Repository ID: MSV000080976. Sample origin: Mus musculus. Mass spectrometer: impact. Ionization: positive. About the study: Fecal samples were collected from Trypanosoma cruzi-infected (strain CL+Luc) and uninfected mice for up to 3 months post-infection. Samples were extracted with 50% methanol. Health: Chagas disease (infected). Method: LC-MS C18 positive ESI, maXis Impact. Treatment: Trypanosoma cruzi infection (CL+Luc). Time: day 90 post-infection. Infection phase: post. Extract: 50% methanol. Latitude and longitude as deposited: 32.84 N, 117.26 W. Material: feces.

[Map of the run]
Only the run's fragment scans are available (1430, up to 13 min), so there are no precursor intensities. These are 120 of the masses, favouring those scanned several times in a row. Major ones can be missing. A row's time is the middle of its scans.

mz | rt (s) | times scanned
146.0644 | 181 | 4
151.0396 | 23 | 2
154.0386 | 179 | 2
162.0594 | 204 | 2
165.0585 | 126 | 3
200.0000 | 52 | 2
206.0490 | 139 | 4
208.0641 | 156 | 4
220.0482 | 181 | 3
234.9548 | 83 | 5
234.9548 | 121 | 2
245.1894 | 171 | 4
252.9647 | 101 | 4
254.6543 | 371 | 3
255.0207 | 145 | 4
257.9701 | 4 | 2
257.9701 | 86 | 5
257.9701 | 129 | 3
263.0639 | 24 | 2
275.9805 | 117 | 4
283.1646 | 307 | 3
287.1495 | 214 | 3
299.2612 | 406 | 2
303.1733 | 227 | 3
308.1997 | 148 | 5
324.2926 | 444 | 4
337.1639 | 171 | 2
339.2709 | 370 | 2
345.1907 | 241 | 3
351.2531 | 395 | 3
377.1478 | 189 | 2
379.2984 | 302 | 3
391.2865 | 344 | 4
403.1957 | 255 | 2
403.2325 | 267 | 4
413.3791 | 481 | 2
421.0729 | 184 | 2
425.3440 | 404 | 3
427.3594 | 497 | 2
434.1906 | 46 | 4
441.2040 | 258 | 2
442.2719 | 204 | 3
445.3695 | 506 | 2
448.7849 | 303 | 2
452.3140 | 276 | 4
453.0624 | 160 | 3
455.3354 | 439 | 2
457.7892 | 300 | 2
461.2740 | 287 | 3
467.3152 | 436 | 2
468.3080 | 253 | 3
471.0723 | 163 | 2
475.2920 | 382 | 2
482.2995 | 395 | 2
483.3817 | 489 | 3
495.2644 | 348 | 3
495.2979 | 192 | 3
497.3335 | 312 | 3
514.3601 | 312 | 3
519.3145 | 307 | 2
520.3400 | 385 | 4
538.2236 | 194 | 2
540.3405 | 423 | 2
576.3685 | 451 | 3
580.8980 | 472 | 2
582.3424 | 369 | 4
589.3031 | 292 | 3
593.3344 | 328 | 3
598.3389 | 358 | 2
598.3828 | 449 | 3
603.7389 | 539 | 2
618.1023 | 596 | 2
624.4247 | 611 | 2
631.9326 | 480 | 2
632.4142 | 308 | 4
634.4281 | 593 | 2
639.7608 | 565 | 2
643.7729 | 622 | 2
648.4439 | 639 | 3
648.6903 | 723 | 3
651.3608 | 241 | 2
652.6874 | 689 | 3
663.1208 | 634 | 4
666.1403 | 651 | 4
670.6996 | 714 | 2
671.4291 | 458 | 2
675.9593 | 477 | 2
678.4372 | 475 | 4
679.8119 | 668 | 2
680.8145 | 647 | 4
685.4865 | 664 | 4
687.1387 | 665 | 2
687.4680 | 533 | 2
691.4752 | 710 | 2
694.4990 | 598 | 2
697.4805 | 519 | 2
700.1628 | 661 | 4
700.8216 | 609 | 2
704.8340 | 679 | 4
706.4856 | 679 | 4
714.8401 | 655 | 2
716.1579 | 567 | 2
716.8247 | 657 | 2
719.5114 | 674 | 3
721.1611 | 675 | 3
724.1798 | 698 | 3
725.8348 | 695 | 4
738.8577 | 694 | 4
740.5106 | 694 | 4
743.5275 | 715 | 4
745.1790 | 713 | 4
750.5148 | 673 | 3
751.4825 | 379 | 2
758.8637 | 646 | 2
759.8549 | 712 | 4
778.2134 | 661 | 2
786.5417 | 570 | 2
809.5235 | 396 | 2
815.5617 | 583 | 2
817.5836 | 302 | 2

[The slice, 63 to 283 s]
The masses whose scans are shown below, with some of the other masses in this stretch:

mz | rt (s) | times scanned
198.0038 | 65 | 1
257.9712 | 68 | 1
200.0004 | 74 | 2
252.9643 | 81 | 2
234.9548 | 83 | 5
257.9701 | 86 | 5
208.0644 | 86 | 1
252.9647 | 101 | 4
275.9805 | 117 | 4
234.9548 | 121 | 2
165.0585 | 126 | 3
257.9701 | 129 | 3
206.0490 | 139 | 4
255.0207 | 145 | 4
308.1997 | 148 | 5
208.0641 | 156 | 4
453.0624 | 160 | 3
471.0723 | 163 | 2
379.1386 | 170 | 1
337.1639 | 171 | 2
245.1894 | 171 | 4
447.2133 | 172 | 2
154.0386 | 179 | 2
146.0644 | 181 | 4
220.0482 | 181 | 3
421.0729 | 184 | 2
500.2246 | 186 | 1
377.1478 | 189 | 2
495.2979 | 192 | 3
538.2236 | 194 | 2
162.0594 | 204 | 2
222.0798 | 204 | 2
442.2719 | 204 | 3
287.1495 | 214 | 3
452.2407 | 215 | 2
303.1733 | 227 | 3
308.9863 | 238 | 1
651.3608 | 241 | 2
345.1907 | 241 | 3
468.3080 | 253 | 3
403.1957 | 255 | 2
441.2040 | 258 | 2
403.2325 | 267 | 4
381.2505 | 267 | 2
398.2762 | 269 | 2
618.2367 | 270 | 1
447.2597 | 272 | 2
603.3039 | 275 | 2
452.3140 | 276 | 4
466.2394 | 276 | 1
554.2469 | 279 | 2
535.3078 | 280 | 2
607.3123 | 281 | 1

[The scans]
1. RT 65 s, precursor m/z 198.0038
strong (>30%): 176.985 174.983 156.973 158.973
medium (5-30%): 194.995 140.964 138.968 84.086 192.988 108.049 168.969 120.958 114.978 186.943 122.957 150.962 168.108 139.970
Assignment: Likely inorganic or metal-containing ion.

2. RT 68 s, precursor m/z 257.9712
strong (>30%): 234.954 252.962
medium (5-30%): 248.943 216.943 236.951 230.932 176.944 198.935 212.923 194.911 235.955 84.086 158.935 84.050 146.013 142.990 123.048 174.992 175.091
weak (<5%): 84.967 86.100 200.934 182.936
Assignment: Likely inorganic or metal-containing ion.

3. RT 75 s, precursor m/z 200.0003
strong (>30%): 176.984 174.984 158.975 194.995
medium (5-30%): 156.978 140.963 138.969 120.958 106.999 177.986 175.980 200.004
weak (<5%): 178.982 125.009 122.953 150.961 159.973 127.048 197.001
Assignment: Likely inorganic or metal-containing ion.

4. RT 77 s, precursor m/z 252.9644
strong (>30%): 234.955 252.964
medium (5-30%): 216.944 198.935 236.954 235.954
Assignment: Likely inorganic or metal-containing ion.

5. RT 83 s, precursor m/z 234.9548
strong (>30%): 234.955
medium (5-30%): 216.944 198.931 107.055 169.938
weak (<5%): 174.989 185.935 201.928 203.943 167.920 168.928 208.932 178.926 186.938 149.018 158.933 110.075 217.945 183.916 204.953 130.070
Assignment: Likely inorganic or metal-containing ion.

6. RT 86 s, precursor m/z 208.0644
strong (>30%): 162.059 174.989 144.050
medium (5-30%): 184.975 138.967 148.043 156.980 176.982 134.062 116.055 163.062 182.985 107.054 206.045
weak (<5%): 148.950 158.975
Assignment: Reads as calcium adduct ion (CaC7H15NO2Na+).

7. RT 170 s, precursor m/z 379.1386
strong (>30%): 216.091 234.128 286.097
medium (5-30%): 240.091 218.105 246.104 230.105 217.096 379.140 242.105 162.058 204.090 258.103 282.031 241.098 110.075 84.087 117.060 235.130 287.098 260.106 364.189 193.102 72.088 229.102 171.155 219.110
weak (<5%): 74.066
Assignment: Unassigned.

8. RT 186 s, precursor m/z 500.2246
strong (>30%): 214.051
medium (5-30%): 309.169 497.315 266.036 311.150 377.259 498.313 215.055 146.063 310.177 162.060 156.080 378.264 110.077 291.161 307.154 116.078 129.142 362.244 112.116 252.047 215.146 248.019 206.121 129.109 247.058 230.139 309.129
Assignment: Formula candidates: C26H34N3O5S+, score 0.20.

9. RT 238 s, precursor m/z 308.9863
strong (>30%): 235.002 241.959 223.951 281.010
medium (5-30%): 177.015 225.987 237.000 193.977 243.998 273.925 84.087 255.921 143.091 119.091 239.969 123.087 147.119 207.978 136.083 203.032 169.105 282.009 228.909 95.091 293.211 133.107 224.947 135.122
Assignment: Formula candidates: C8H9N2O7S2+, score 0.09.

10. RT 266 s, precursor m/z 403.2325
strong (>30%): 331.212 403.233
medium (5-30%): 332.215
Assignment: C18H36NaO8+; most likely C18H36O8 as [M+Na]+. No structure assigned.

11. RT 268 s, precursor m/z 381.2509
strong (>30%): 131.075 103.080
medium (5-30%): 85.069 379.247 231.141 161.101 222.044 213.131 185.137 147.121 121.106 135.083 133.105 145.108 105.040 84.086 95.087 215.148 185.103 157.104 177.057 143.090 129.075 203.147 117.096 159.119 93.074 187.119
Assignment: Comes out with scan 10, and together they fit one molecule, C18H36O8, as [M+Na]+ there and [M+H]+ here. That would make the ion C18H37O8+.

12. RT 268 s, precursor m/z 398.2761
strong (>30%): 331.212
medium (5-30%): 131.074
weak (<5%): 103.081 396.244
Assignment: Elutes with scan 10, and together they fit one molecule, C18H36O8, as [M+Na]+ there and [M+NH4]+ here. So this ion is probably C18H40NO8+.
Peak formulas, by exact mass:
331.212 C17H31O6+

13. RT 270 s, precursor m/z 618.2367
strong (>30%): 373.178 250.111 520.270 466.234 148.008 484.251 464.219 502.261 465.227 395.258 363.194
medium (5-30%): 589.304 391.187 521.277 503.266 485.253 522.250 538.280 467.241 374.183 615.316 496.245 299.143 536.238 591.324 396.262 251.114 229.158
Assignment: Tentative composition C26H45NNaO10S2+. This scan alone may not settle the call.
Peak formulas, by exact mass:
148.008 C4H6NO3S+
464.219 C21H38NO6S2+
465.227 C23H38NaO6S+
520.270 C26H43NNaO6S+ loss of H2O4S
522.250 C25H41NNaO7S+ loss of CH4O3S
538.280 C26H45NNaO7S+ loss of SO3

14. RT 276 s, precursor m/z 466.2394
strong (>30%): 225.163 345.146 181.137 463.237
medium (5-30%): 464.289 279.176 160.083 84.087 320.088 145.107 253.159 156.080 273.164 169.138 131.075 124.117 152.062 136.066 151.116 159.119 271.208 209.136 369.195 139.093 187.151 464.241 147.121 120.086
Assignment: C23H36N3O5S+; most likely C23H35N3O5S as [M+H]+. No structure assigned. This scan alone may not settle the call.
Peak formulas, by exact mass:
120.086 C5H14NS+
145.107 C8H17S+
147.121 C8H19S+
156.080 C11H10N+
159.119 C12H15+

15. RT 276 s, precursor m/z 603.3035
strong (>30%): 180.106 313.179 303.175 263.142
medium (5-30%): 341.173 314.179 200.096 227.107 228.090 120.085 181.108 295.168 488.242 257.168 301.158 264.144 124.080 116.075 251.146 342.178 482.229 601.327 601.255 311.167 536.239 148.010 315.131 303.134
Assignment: Tentative composition C30H43N4O9+.
Peak formulas, by exact mass:
228.090 C10H14NO5+
251.146 C18H19O+
257.168 C16H21N2O+
311.167 C20H23O3+
314.179 C19H24NO3+
315.131 C12H19N4O6+
482.229 C26H32N3O6+
488.242 C25H34N3O7+
536.239 C29H34N3O7+

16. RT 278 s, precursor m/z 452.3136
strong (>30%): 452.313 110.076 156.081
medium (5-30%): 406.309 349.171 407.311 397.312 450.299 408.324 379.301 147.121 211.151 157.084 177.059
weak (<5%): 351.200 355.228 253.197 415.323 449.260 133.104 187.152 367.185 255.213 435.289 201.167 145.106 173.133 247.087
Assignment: Tentative composition C24H42N3O5+.

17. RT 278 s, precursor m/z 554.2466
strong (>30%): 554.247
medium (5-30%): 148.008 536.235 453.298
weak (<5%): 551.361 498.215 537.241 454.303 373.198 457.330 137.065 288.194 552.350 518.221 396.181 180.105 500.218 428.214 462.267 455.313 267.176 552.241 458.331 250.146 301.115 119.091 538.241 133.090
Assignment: Mass differences fit H2O to 536.235, 3 H2O to 500.218. Formula candidates: C22H45NNaO9S2+, score 0.22.

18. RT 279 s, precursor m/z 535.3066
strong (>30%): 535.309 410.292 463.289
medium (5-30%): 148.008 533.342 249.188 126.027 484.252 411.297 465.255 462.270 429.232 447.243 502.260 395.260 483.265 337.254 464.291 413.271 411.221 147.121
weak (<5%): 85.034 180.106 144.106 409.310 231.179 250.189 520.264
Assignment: C25H47N2O8S+; most likely C25H46N2O8S as [M+H]+. No structure assigned. This scan alone may not settle the call.
Peak formulas, by exact mass:
147.121 C8H19S+
148.008 C4H6NO3S+
180.106 C7H18NO2S+
231.179 C13H27OS+
447.243 C22H39O7S+ loss of C3H8N2O
463.289 C22H43N2O6S+ loss of C3H4O2
465.255 C22H41O8S+ loss of C3H6N2
535.309 precursor
Chance of each structure for C25H46N2O8S [M+H]+:
0.16 C[N+](C)(C)CC(CC(=O)[O-])OC(=O)CCCCCCCC=CCCCCCC(=O)NCCS(=O)(=O)O (in silico)
0.84 none of these

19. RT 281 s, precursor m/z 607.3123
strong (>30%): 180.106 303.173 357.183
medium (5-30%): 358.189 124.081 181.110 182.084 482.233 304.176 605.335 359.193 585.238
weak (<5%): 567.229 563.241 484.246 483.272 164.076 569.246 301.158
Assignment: C33H43N4O7+; most likely C33H42N4O7 as [M+H]+. No structure assigned. Class: Tetrapyrroles and derivatives. This scan alone may not settle the call.
Peak formulas, by exact mass:
182.084 C9H12NO3+

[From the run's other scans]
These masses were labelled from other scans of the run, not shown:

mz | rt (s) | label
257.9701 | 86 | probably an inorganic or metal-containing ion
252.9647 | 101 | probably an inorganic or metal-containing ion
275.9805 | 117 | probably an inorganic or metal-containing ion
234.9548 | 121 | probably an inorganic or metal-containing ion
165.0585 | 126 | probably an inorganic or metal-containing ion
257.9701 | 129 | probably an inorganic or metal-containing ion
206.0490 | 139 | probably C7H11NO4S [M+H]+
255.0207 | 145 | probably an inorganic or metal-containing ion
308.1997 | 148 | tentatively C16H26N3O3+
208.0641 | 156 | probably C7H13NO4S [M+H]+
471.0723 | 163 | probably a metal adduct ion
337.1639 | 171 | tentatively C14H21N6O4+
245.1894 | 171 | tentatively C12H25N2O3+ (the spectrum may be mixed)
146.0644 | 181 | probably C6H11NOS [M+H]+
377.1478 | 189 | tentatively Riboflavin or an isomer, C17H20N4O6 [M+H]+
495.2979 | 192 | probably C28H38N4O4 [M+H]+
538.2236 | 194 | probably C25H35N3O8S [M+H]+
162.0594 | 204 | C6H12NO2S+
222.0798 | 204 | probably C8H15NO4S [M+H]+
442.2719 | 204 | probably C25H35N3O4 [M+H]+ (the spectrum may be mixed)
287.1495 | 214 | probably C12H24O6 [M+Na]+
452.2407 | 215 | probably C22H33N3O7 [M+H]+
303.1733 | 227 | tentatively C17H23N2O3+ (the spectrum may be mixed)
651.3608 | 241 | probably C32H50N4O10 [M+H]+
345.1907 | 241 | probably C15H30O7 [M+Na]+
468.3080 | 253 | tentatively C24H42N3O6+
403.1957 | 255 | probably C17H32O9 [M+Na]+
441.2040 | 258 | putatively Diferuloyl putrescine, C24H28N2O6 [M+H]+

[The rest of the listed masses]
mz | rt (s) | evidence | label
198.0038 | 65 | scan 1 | probably an inorganic or metal-containing ion
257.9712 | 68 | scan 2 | probably an inorganic or metal-containing ion
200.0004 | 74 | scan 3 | probably an inorganic or metal-containing ion
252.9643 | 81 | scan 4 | probably an inorganic or metal-containing ion
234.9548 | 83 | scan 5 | probably an inorganic or metal-containing ion
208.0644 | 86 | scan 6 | probably a calcium adduct ion
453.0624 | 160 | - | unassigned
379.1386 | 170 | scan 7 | unassigned
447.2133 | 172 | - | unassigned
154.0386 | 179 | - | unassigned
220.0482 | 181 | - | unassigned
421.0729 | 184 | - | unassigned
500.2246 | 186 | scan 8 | unassigned
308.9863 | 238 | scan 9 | unassigned
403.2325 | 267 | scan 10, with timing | probably [M+Na]+ of the molecule that gives 398.2762 (C18H36O8)
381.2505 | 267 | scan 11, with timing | probably [M+H]+ of the molecule that gives 398.2762 (C18H36O8)
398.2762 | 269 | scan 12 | probably C18H36O8 [M+NH4]+
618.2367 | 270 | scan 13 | tentatively C26H45NNaO10S2+
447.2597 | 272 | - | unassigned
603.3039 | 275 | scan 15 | tentatively C30H43N4O9+
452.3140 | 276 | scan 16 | tentatively C24H42N3O5+
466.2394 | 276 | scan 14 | probably C23H35N3O5S [M+H]+
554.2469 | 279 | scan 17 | unassigned
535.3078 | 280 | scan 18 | probably C25H46N2O8S [M+H]+
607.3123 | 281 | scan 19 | probably C33H42N4O7 [M+H]+

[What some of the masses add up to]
- At 269 s, 3 masses probably come from one molecule, C18H36O8: 398.2762 [M+NH4]+, 381.2505 [M+H]+ and 403.2325 [M+Na]+.